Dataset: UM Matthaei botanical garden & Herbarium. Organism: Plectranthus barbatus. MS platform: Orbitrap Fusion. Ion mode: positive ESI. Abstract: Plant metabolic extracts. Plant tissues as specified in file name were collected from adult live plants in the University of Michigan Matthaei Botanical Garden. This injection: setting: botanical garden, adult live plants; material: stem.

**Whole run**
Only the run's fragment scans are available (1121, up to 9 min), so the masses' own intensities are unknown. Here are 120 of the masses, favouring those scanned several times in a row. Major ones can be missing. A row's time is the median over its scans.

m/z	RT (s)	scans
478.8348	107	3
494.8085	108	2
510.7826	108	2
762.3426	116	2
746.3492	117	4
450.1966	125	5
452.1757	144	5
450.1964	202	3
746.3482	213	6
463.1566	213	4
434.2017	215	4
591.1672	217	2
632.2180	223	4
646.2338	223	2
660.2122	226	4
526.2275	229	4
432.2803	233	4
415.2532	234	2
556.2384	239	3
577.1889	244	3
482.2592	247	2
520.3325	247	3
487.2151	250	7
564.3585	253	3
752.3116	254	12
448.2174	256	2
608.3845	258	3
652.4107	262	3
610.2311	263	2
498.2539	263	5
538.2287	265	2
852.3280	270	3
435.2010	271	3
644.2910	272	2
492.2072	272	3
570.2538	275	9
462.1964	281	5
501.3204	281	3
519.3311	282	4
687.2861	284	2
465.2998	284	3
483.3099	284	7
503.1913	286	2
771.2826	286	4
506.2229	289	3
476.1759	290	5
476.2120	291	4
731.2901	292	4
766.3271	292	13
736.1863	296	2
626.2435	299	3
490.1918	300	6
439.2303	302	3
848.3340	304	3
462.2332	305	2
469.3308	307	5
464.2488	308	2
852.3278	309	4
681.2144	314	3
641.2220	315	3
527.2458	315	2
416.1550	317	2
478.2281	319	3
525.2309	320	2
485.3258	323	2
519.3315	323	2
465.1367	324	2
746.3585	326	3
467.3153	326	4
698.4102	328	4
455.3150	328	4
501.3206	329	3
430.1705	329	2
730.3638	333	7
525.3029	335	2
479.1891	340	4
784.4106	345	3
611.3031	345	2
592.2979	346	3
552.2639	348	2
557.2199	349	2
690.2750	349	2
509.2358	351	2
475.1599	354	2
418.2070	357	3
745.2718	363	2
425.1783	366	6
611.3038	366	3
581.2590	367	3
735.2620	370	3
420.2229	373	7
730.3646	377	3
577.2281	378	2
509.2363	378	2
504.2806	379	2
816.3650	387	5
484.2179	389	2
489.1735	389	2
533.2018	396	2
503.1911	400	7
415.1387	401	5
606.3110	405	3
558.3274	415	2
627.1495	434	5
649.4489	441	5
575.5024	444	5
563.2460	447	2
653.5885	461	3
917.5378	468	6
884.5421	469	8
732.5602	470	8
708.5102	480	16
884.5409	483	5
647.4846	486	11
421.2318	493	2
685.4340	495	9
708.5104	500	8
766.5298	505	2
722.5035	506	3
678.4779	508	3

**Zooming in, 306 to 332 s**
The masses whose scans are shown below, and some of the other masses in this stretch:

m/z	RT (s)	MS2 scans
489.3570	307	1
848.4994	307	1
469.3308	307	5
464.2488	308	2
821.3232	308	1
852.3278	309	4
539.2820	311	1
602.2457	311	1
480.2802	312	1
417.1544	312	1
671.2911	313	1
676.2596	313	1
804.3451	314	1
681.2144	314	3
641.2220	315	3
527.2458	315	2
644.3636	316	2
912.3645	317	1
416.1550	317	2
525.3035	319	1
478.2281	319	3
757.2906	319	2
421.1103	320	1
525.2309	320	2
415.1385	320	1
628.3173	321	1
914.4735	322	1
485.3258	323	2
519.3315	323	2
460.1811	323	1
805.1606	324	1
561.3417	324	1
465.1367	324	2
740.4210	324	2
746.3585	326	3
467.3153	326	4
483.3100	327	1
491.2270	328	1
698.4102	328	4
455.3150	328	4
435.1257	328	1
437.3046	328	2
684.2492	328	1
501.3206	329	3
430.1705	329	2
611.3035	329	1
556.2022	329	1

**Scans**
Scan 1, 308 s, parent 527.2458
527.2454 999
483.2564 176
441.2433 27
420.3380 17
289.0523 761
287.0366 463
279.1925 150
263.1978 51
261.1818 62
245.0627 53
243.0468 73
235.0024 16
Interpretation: C24H40NaO11+; most likely C24H40O11 as [M+Na]+. No structure assigned. Confidence 0.89.
Assigned peaks: 243.0468 C8H12NaO7+ | 245.0627 C8H14NaO7+ | 261.1818 C15H26NaO2+ | 263.1978 C15H28NaO2+ | 279.1925 C15H28NaO3+ | 287.0366 C9H12NaO9+ | 289.0523 C9H14NaO9+ | 483.2564 C23H40NaO9+ (CO2 lost) | 527.2454 precursor

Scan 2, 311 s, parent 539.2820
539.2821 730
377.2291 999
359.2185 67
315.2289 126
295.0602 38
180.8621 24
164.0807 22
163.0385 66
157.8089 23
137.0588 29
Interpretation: C26H44NaO10+; most likely C26H44O10 as [M+Na]+. No structure assigned. Confidence 0.97.
Assigned peaks: 163.0385 C9H7O3+ | 315.2289 C19H32NaO2+ | 359.2185 C20H32NaO4+ (C6H12O6 lost) | 377.2291 C20H34NaO5+ (C6H10O5 lost) | 539.2821 precursor

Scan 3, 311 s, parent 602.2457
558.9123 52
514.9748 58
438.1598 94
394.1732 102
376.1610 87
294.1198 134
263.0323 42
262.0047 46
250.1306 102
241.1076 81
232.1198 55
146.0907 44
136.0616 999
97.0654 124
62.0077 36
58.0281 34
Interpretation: Tentative composition C27H40NO14+. A better scan would help confirm this.

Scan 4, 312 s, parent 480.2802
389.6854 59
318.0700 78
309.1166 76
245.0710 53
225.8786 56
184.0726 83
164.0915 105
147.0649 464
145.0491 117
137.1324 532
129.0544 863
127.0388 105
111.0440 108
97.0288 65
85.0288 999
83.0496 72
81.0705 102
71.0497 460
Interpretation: C22H42NO10+; most likely C22H38O10 as [M+NH4]+. No structure assigned. Confidence 0.98. Class: Prenol lipids.
Assigned peaks: 71.0497 C4H7O+ | 81.0705 C6H9+ | 83.0496 C5H7O+ | 85.0288 C4H5O2+ | 97.0288 C5H5O2+ | 111.0440 C6H7O2+ | 127.0388 C6H7O3+ | 129.0544 C6H9O3+ | 137.1324 C10H17+ | 145.0491 C6H9O4+ | 147.0649 C6H11O4+ | 164.0915 C6H14NO4+

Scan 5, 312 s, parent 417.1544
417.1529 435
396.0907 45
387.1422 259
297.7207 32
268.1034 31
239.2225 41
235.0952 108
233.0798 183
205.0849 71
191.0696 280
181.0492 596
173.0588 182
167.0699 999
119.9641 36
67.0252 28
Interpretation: [M+H-H2O]+ of C22H26O9; best candidate, uncertain: Ciwujiatone, COc1cc(C(=O)C2COC(c3cc(OC)c(O)c(OC)c3)C2CO)cc(OC)c1O. Confidence 0.60. Class: Furanoid lignans.
Possible structures for C22H26O9 [M+H-H2O]+ (probability): Ciwujiatone, COc1cc(C(=O)C2COC(c3cc(OC)c(O)c(OC)c3)C2CO)cc(OC)c1O: 0.60 | COc1cc(C2OCC3C2COC3(O)c2cc(OC)c(O)c(OC)c2)cc(OC)c1O (in silico): 0.03 | none of these: 0.37
Assigned peaks: 167.0699 C9H11O3+ | 173.0588 C11H9O2+ | 181.0492 C9H9O4+ | 191.0696 C11H11O3+ | 205.0849 C12H13O3+ | 233.0798 C13H13O4+ (C9H12O4 lost) | 417.1529 precursor

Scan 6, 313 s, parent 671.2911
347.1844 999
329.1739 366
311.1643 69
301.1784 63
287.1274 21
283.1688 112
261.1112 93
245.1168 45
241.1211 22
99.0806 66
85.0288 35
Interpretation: The ion is C32H47O15+. Confidence 0.99. Class: Prenol lipids.
Assigned peaks: 99.0806 C6H11O+ | 245.1168 C15H17O3+ | 261.1112 C15H17O4+ | 283.1688 C19H23O2+ | 311.1643 C20H23O3+ | 329.1739 C20H25O4+ | 347.1844 C20H27O5+

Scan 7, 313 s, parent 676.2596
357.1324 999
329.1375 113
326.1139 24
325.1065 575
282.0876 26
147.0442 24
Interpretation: C33H42NO14+; most likely C33H38O14 as [M+NH4]+. No structure assigned. Another ion of the same compound would help confirm this. Confidence 0.88.
Assigned peaks: 325.1065 C19H17O5+ | 329.1375 C19H21O5+ | 357.1324 C20H21O6+

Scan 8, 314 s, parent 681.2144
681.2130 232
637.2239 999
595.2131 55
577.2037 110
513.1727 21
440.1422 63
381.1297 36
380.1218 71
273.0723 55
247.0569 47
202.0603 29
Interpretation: Elutes with scan 7, and together they fit one molecule, C33H38O14, as [M+NH4]+ there and [M+Na]+ here. The ion is then C33H38NaO14+.
Assigned peaks: 247.0569 C11H12NaO5+ | 577.2037 C30H34NaO10+ (C3H4O4 lost) | 595.2131 C30H36NaO11+ (C3H2O3 lost) | 637.2239 C32H38NaO12+ (CO2 lost) | 681.2130 precursor

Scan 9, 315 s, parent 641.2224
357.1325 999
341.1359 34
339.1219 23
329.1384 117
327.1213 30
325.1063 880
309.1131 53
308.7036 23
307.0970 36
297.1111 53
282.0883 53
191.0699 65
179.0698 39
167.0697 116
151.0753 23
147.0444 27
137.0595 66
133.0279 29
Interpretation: Tentative composition C33H37O13+. Confidence 0.51.
Assigned peaks: 137.0595 C8H9O2+ | 167.0697 C9H11O3+ | 191.0699 C11H11O3+ | 297.1111 C18H17O4+ | 325.1063 C19H17O5+ | 329.1384 C19H21O5+ | 357.1325 C20H21O6+

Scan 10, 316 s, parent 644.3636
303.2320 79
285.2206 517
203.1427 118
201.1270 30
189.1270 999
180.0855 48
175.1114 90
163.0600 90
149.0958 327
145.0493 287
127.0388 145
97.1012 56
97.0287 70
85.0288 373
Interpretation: C32H54NO12+; most likely C32H50O12 as [M+NH4]+. No structure assigned. Confidence 0.99. Class: Prenol lipids.
Possible structures for C32H50O12 [M+NH4]+ (probability): CC(C)c1cc2c(cc1OC1OC(CO)C(O)C(O)C1OC1OC(CO)C(O)C(O)C1O)C1(C)CCC(O)C(C)(C)C1CC2: 0.11 | none of these: 0.89
Assigned peaks: 85.0288 C4H5O2+ | 97.0287 C5H5O2+ | 97.1012 C7H13+ | 127.0388 C6H7O3+ | 145.0493 C6H9O4+ | 149.0958 C10H13O+ | 163.0600 C6H11O5+ | 175.1114 C12H15O+ | 189.1270 C13H17O+ | 203.1427 C14H19O+ | 285.2206 C20H29O+ | 303.2320 C20H31O2+

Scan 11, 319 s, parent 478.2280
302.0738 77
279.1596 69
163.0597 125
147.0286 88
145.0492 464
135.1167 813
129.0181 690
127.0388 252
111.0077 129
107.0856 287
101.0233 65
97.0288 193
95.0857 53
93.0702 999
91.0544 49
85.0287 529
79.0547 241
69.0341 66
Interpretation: C21H36NO11+; most likely C21H32O11 as [M+NH4]+. No structure assigned. A better scan would help confirm this. Confidence 0.90.
Possible structures for C21H32O11 [M+NH4]+ (probability): CC1(C)C2CC=C(C(=O)OC3OC(COC4OCC(O)C(O)C4O)C(O)C(O)C3O)C1C2: 0.17 | C=C(C)C1CC=C(C(=O)OC2OC(COC3OCC(O)C(O)C3O)C(O)C(O)C2O)CC1: 0.08 | none of these: 0.75
Assigned peaks: 69.0341 C4H5O+ | 79.0547 C6H7+ | 85.0287 C4H5O2+ | 91.0544 C7H7+ | 93.0702 C7H9+ | 95.0857 C7H11+ | 97.0288 C5H5O2+ | 101.0233 C4H5O3+ | 107.0856 C8H11+ | 111.0077 C5H3O3+ | 127.0388 C6H7O3+ | 129.0181 C5H5O4+ | 135.1167 C10H15+ | 145.0492 C6H9O4+ | 147.0286 C5H7O5+ | 163.0597 C6H11O5+ | 279.1596 C16H23O4+ (C5H13NO7 lost)

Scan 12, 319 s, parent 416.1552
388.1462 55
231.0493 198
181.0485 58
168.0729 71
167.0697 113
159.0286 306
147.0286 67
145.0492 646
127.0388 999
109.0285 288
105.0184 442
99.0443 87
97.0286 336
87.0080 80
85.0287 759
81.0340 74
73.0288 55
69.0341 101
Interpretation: C18H26NO10+; most likely C18H22O10 as [M+NH4]+. No structure assigned. Confidence 0.99.
Assigned peaks: 69.0341 C4H5O+ | 73.0288 C3H5O2+ | 81.0340 C5H5O+ | 85.0287 C4H5O2+ | 87.0080 C3H3O3+ | 97.0286 C5H5O2+ | 99.0443 C5H7O2+ | 105.0184 C3H5O4+ | 109.0285 C6H5O2+ | 127.0388 C6H7O3+ | 145.0492 C6H9O4+ | 147.0286 C5H7O5+ | 159.0286 C6H7O5+ | 167.0697 C9H11O3+ | 231.0493 C9H11O7+ (C9H15NO3 lost)

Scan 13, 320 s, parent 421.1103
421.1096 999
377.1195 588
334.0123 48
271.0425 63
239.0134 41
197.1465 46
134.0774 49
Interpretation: Elutes with scan 12, and together they fit one molecule, C18H22O10, as [M+NH4]+ there and [M+Na]+ here. So this ion is probably C18H22NaO10+.
Assigned peaks: 271.0425 C9H12NaO8+ (C9H10O2 lost) | 377.1195 C17H22NaO8+ (CO2 lost) | 421.1096 precursor

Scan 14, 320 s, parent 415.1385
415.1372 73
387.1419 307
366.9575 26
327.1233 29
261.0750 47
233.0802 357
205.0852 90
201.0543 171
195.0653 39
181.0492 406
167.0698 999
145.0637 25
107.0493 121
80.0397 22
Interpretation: The ion is C22H23O8+. Confidence 0.99.
Possible structures (probability): COc1cc(C=C(C=O)C(C=O)=Cc2cc(OC)c(O)c(OC)c2)cc(OC)c1O as [M+H]+: 0.19 | C=C(C(=O)c1cc(OC)c(O)c(OC)c1)C(CO)C(=O)c1cc(OC)c(O)c(OC)c1 as [M+H-H2O]+: 0.07 | COc1cc(C2OC(=O)C3C(c4cc(OC)c(O)c(OC)c4)OCC23)cc(OC)c1O as [M+H-H2O]+ (in silico): 0.04 | none of these: 0.70
Assigned peaks: 107.0493 C7H7O+ | 167.0698 C9H11O3+ | 181.0492 C9H9O4+ | 201.0543 C12H9O3+ | 205.0852 C12H13O3+ | 233.0802 C13H13O4+ (C9H10O4 lost) | 261.0750 C14H13O5+ (C8H10O3 lost) | 415.1372 precursor

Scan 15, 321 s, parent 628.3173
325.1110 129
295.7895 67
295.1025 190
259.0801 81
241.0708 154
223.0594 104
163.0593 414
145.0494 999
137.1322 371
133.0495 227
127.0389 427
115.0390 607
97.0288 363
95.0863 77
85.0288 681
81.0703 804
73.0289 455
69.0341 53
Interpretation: C27H50NO15+; most likely C27H46O15 as [M+NH4]+. No structure assigned. Confidence 0.97.
Assigned peaks: 69.0341 C4H5O+ | 73.0289 C3H5O2+ | 81.0703 C6H9+ | 85.0288 C4H5O2+ | 95.0863 C7H11+ | 97.0288 C5H5O2+ | 115.0390 C5H7O3+ | 127.0389 C6H7O3+ | 133.0495 C5H9O4+ | 137.1322 C10H17+ | 145.0494 C6H9O4+ | 163.0593 C6H11O5+ | 223.0594 C11H11O5+ | 241.0708 C11H13O6+ | 295.1025 C11H19O9+

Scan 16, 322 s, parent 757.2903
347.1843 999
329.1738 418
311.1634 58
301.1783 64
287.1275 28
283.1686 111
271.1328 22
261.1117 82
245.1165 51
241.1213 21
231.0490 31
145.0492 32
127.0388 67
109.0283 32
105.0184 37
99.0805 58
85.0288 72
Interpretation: The ion is C35H49O18+. Confidence 0.95. Class: Prenol lipids.
Assigned peaks: 85.0288 C4H5O2+ | 99.0805 C6H11O+ | 127.0388 C6H7O3+ | 245.1165 C15H17O3+ | 261.1117 C15H17O4+ | 283.1686 C19H23O2+ | 311.1634 C20H23O3+ | 329.1738 C20H25O4+ | 347.1843 C20H27O5+

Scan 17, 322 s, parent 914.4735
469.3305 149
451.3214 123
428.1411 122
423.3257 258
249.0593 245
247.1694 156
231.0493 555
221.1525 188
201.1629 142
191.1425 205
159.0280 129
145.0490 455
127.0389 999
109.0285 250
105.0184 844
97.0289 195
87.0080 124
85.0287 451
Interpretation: C45H72NO18+; most likely C45H68O18 as [M+NH4]+. No structure assigned. Confidence 0.98.
Assigned peaks: 85.0287 C4H5O2+ | 87.0080 C3H3O3+ | 97.0289 C5H5O2+ | 105.0184 C3H5O4+ | 109.0285 C6H5O2+ | 127.0389 C6H7O3+ | 145.0490 C6H9O4+ | 159.0280 C6H7O5+ | 191.1425 C13H19O+ | 201.1629 C15H21+ | 231.0493 C9H11O7+ | 247.1694 C16H23O2+ | 423.3257 C29H43O2+ | 428.1411 C30H20O3+• | 451.3214 C30H43O3+ | 469.3305 C30H45O4+

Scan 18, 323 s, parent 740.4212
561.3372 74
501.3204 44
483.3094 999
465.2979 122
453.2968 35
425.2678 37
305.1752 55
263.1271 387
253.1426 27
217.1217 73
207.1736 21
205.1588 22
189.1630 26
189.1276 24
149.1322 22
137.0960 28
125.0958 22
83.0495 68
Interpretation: C38H62NO13+; most likely C38H58O13 as [M+NH4]+. No structure assigned. Confidence 0.98.
Assigned peaks: 83.0495 C5H7O+ | 217.1217 C14H17O2+ | 263.1271 C15H19O4+ | 305.1752 C18H25O4+ | 483.3094 C30H43O5+ | 501.3204 C30H45O6+

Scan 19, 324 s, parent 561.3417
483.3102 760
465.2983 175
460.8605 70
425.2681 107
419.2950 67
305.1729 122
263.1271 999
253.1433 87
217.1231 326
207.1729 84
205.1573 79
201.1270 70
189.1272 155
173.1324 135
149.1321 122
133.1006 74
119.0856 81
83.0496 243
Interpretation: C32H49O8+; most likely C32H48O8 as [M+H]+. No structure assigned. Confidence 0.95.
Assigned peaks: 83.0496 C5H7O+ | 119.0856 C9H11+ | 133.1006 C10H13+ | 149.1321 C11H17+ | 173.1324 C13H17+ | 189.1272 C13H17O+ | 201.1270 C14H17O+ | 217.1231 C14H17O2+ | 253.1433 C14H21O4+ | 263.1271 C15H19O4+ | 419.2950 C29H39O2+ | 425.2681 C27H37O4+ (C5H12O4 lost) | 483.3102 C30H43O5+ (C2H6O3 lost)

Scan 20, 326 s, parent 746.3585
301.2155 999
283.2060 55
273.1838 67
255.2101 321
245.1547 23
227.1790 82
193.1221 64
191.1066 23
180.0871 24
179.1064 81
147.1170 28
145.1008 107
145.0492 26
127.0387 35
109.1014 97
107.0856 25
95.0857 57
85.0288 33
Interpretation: [M+NH4]+ of C35H52O16; a weak lead is C=C1CC23CCC4C(C)(C(=O)OC5OC(COC(=O)CC(=O)O)C(O)C(O)C5O)CCCC4(C)C2CCC1(OC1OC(CO)C(O)C(O)C1O)C3 or something close to it. Confidence 0.50. Class: Prenol lipids.
Assigned peaks: 95.0857 C7H11+ | 109.1014 C8H13+ | 145.1008 C11H13+ | 179.1064 C11H15O2+ | 193.1221 C12H17O2+ | 227.1790 C17H23+ | 255.2101 C19H27+ | 273.1838 C18H25O2+ | 283.2060 C20H27O+ | 301.2155 C20H29O2+

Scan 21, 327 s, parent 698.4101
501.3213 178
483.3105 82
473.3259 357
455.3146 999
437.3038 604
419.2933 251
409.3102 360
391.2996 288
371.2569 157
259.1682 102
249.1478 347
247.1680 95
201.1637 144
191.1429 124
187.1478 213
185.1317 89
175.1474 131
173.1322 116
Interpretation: C36H60NO12+; most likely C36H56O12 as [M+NH4]+. No structure assigned. Confidence 1.00. Class: Prenol lipids.
Possible structures for C36H56O12 [M+NH4]+ (probability): Suavissimoside R1, CC1CCC2(C(=O)OC3OC(CO)C(O)C(O)C3O)CCC3(C)C(=CCC4C5(C)CC(O)C(O)C(C)(C(=O)O)C5CCC43C)C2C1(C)O: 0.09 | CC1(C)CCC2(C(=O)OC3OC(CO)C(O)C(O)C3O)CCC3(C)C(=CCC4C5(C)CC(O)C(O)C(C)(OC=O)C5CCC43C)C2C1O: 0.04 | none of these: 0.87
Assigned peaks: 173.1322 C13H17+ | 175.1474 C13H19+ | 185.1317 C14H17+ | 187.1478 C14H19+ | 191.1429 C13H19O+ | 201.1637 C15H21+ | 249.1478 C15H21O3+ | 259.1682 C17H23O2+ | 371.2569 C24H35O3+ | 409.3102 C28H41O2+ | 455.3146 C29H43O4+ | 473.3259 C29H45O5+ | 501.3213 C30H45O6+ (C6H15NO6 lost)

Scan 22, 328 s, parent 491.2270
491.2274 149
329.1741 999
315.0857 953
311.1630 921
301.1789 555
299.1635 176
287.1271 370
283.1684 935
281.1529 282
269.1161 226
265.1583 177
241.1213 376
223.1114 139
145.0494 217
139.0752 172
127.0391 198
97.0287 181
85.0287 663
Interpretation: The ion is C26H35O9+. Confidence 0.94.
Assigned peaks: 85.0287 C4H5O2+ | 97.0287 C5H5O2+ | 127.0391 C6H7O3+ | 139.0752 C8H11O2+ | 145.0494 C6H9O4+ | 223.1114 C16H15O+ | 241.1213 C16H17O2+ | 265.1583 C19H21O+ | 269.1161 C17H17O3+ | 281.1529 C19H21O2+ | 283.1684 C19H23O2+ | 287.1271 C17H19O4+ | 299.1635 C19H23O3+ (C7H12O6 lost) | 301.1789 C19H25O3+ (C7H10O6 lost) | 315.0857 C17H15O6+ (C9H20O3 lost) | 329.1741 C20H25O4+ (C6H10O5 lost) | 491.2274 precursor

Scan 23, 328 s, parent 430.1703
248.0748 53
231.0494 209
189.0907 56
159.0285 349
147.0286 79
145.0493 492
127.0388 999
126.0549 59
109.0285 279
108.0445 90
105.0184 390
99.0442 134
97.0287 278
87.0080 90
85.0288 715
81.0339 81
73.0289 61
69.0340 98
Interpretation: [M+NH4]+ of C19H24O10; a weak lead is C=CCc1ccc(OC2OC(COC(=O)CC(=O)O)C(O)C(O)C2O)c(OC)c1 or something close to it. Confidence 0.50.
Possible structures for C19H24O10 [M+NH4]+ (probability): C=CCc1ccc(OC2OC(COC(=O)CC(=O)O)C(O)C(O)C2O)c(OC)c1: 0.26 | none of these: 0.74
Assigned peaks: 69.0340 C4H5O+ | 73.0289 C3H5O2+ | 81.0339 C5H5O+ | 85.0288 C4H5O2+ | 87.0080 C3H3O3+ | 97.0287 C5H5O2+ | 99.0442 C5H7O2+ | 105.0184 C3H5O4+ | 109.0285 C6H5O2+ | 127.0388 C6H7O3+ | 145.0493 C6H9O4+ | 147.0286 C5H7O5+ | 159.0285 C6H7O5+ | 189.0907 C12H13O2+ | 231.0494 C9H11O7+ (C10H17NO3 lost)

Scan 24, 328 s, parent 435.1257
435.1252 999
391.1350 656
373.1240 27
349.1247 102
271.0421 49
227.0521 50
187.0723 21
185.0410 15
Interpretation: Comes out with scan 23, and the two masses fit one molecule, C19H24O10, as [M+NH4]+ there and [M+Na]+ here. So this ion is probably C19H24NaO10+.

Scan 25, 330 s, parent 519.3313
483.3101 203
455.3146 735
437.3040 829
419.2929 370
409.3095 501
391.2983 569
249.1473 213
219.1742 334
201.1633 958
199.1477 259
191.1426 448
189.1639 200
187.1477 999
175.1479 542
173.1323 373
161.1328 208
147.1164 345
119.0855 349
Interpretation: Likely CC1(C)CCC2(C(=O)O)CCC3(C)C(=CCC4C5(C)CC(O)C(O)C(C)(C(=O)O)C5CCC43C)C2C1O or a close isomer (C30H46O7, [M+H]+). Confidence 0.71. Class: Prenol lipids.
Assigned peaks: 119.0855 C9H11+ | 147.1164 C11H15+ | 161.1328 C12H17+ | 173.1323 C13H17+ | 175.1479 C13H19+ | 187.1477 C14H19+ | 189.1639 C14H21+ | 191.1426 C13H19O+ | 199.1477 C15H19+ | 201.1633 C15H21+ | 219.1742 C15H23O+ | 391.2983 C28H39O+ | 409.3095 C28H41O2+ (C2H6O5 lost) | 437.3040 C29H41O3+ | 455.3146 C29H43O4+ (CH2O2 + H2O lost) | 483.3101 C30H43O5+ (2 H2O lost)

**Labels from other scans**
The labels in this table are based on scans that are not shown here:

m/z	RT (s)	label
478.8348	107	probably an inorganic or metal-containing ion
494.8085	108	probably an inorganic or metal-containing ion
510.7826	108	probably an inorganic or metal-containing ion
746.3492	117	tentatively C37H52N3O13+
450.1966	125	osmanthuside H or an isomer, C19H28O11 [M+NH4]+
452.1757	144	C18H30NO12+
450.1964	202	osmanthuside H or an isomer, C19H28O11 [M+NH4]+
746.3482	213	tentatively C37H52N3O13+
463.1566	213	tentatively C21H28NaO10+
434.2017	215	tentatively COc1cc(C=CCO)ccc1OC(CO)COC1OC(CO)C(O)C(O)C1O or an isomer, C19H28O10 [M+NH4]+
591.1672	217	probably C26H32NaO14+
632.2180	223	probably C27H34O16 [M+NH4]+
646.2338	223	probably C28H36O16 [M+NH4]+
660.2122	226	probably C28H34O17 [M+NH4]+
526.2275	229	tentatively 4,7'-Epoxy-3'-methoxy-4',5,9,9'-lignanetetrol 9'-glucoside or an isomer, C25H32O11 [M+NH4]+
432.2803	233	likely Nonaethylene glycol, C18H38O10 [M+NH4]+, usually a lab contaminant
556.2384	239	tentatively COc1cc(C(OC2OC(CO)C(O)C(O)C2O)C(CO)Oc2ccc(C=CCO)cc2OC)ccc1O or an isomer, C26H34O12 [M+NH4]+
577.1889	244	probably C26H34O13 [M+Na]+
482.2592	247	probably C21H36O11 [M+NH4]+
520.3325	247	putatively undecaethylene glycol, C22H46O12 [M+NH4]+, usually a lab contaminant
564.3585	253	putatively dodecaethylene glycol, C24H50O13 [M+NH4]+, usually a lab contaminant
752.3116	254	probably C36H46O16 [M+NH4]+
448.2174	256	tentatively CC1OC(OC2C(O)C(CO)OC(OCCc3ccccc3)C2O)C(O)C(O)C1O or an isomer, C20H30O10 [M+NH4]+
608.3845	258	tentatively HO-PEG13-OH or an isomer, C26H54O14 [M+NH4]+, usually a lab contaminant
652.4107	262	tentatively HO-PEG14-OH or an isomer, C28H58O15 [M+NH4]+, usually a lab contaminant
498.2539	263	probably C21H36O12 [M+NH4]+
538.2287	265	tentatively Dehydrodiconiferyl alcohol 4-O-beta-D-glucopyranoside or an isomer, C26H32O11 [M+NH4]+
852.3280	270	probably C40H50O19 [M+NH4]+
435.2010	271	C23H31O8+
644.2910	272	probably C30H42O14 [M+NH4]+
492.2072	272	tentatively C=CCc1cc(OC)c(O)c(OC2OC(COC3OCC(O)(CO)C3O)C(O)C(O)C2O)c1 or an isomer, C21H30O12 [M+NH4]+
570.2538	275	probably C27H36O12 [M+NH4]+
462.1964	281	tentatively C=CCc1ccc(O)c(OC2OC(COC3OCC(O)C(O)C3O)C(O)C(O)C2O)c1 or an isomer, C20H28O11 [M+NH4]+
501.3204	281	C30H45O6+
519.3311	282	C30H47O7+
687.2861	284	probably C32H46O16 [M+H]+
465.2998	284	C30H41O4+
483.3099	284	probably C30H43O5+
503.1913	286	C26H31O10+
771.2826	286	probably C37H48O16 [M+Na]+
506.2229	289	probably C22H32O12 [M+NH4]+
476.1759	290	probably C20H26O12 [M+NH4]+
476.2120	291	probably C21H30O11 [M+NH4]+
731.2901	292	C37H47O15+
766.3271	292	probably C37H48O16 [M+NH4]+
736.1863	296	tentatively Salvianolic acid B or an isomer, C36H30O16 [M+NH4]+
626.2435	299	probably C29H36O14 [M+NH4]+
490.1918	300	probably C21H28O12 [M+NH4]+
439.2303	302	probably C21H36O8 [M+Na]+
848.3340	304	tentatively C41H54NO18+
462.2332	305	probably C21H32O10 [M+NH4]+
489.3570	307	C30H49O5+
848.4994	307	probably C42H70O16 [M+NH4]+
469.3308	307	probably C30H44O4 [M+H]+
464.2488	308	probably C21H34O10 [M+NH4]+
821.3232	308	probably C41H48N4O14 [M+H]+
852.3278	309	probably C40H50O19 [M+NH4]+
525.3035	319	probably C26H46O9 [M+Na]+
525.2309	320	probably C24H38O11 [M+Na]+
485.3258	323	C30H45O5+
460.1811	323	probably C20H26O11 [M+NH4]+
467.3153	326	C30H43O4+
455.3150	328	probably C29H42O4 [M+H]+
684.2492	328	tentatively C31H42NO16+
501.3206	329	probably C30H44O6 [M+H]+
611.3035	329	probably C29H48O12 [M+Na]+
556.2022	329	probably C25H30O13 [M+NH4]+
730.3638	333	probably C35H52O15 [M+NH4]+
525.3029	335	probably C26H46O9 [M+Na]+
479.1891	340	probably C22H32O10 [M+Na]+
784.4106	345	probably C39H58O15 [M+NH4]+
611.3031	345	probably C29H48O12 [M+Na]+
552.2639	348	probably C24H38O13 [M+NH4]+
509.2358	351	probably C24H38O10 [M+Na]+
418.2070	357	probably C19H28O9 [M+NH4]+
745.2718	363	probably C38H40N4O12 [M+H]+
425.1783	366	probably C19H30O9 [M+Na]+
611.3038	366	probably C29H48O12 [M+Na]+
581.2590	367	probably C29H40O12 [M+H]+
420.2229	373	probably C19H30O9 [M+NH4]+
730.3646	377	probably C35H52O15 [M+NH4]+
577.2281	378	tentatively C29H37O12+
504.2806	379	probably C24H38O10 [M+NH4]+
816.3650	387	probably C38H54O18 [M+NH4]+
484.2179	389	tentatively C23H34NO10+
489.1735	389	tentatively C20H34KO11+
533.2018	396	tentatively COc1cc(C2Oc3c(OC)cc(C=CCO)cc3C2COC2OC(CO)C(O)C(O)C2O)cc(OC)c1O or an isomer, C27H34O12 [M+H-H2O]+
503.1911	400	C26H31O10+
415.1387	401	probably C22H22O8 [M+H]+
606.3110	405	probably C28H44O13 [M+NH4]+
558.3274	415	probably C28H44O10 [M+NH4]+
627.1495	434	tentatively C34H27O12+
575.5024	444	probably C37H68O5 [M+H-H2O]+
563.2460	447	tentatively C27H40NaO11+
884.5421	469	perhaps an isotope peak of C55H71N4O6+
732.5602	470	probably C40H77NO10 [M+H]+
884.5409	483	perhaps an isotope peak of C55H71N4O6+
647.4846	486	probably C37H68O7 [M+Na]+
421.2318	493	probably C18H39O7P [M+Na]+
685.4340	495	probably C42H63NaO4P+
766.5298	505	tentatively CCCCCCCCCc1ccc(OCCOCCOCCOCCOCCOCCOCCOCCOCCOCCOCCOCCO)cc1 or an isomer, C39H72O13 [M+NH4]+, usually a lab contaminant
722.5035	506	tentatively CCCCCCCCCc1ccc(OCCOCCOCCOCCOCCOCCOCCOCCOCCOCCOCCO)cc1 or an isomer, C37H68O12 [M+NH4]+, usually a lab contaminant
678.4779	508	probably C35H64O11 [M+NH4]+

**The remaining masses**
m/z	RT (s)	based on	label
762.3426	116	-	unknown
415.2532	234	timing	probably [M+H]+ of the molecule that gives 432.2803 (likely Nonaethylene glycol), usually a lab contaminant
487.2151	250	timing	probably [M+Na]+ of the molecule that gives 482.2592 (C21H36O11)
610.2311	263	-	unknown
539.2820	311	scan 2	probably C26H44O10 [M+Na]+
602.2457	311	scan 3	tentatively C27H40NO14+
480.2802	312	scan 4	probably C22H38O10 [M+NH4]+
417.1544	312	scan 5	tentatively Ciwujiatone, C22H26O9 [M+H-H2O]+
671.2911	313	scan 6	C32H47O15+
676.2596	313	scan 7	probably C33H38O14 [M+NH4]+
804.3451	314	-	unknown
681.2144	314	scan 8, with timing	probably [M+Na]+ of the molecule that gives 676.2596 (C33H38O14)
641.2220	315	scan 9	tentatively C33H37O13+
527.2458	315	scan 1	probably C24H40O11 [M+Na]+
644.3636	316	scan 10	probably C32H50O12 [M+NH4]+
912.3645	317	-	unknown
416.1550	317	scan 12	probably C18H22O10 [M+NH4]+
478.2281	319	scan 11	probably C21H32O11 [M+NH4]+
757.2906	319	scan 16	C35H49O18+
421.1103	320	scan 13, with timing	probably [M+Na]+ of the molecule that gives 416.1550 (C18H22O10)
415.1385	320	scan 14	C22H23O8+
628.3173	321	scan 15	probably C27H46O15 [M+NH4]+
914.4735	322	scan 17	probably C45H68O18 [M+NH4]+
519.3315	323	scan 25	likely CC1(C)CCC2(C(=O)O)CCC3(C)C(=CCC4C5(C)CC(O)C(O)C(C)(C(=O)O)C5CCC43C)C2C1O or an isomer, C30H46O7 [M+H]+
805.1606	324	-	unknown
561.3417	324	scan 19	probably C32H48O8 [M+H]+
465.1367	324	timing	probably [M+Na]+ of the molecule that gives 460.1811 (C20H26O11)
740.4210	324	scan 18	probably C38H58O13 [M+NH4]+
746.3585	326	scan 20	tentatively C=C1CC23CCC4C(C)(C(=O)OC5OC(COC(=O)CC(=O)O)C(O)C(O)C5O)CCCC4(C)C2CCC1(OC1OC(CO)C(O)C(O)C1O)C3 or an isomer, C35H52O16 [M+NH4]+
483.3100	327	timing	probably [M+H-2H2O]+ of the molecule that gives 519.3315 (C30H46O7)
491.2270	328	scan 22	C26H35O9+
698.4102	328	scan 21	probably C36H56O12 [M+NH4]+
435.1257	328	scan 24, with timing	probably [M+Na]+ of the molecule that gives 430.1705 (C19H24O10)
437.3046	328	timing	probably [M+H-H2O]+ of the molecule that gives 455.3150 (C29H42O4)
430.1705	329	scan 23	tentatively C=CCc1ccc(OC2OC(COC(=O)CC(=O)O)C(O)C(O)C2O)c(OC)c1 or an isomer, C19H24O10 [M+NH4]+
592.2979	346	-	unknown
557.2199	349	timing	probably [M+Na]+ of the molecule that gives 552.2639 (C24H38O13)
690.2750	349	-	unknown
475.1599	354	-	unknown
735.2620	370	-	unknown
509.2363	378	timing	probably [M+Na]+ of the molecule that gives 504.2806 (C24H38O10)
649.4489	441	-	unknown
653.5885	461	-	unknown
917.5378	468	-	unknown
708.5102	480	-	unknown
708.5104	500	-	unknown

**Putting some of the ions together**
- At 233 s, 2 masses probably come from one molecule, likely Nonaethylene glycol (C18H38O10), usually a lab contaminant: 432.2803 [M+NH4]+ and 415.2532 [M+H]+.
- At 247 s, 2 masses probably come from one molecule, C21H36O11: 482.2592 [M+NH4]+ and 487.2151 [M+Na]+.
- At 313 s, 2 masses probably come from one molecule, C33H38O14: 676.2596 [M+NH4]+ and 681.2144 [M+Na]+.
- At 317 s, 2 masses probably come from one molecule, C18H22O10: 416.1550 [M+NH4]+ and 421.1103 [M+Na]+.
- At 323 s, 2 masses probably come from one molecule, likely CC1(C)CCC2(C(=O)O)CCC3(C)C(=CCC4C5(C)CC(O)C(O)C(C)(C(=O)O)C5CCC43C)C2C1O or an isomer (C30H46O7): 519.3315 [M+H]+ and 483.3100 [M+H-2H2O]+.
- At 323 s, 2 masses probably come from one molecule, C20H26O11: 460.1811 [M+NH4]+ and 465.1367 [M+Na]+.
- At 328 s, 2 masses probably come from one molecule, C29H42O4: 455.3150 [M+H]+ and 437.3046 [M+H-H2O]+.
- At 329 s, 2 masses probably come from one molecule, tentatively C=CCc1ccc(OC2OC(COC(=O)CC(=O)O)C(O)C(O)C2O)c(OC)c1 or an isomer (C19H24O10): 430.1705 [M+NH4]+ and 435.1257 [M+Na]+.
- At 348 s, 2 masses probably come from one molecule, C24H38O13: 552.2639 [M+NH4]+ and 557.2199 [M+Na]+.
- At 379 s, 2 masses probably come from one molecule, C24H38O10: 504.2806 [M+NH4]+ and 509.2363 [M+Na]+.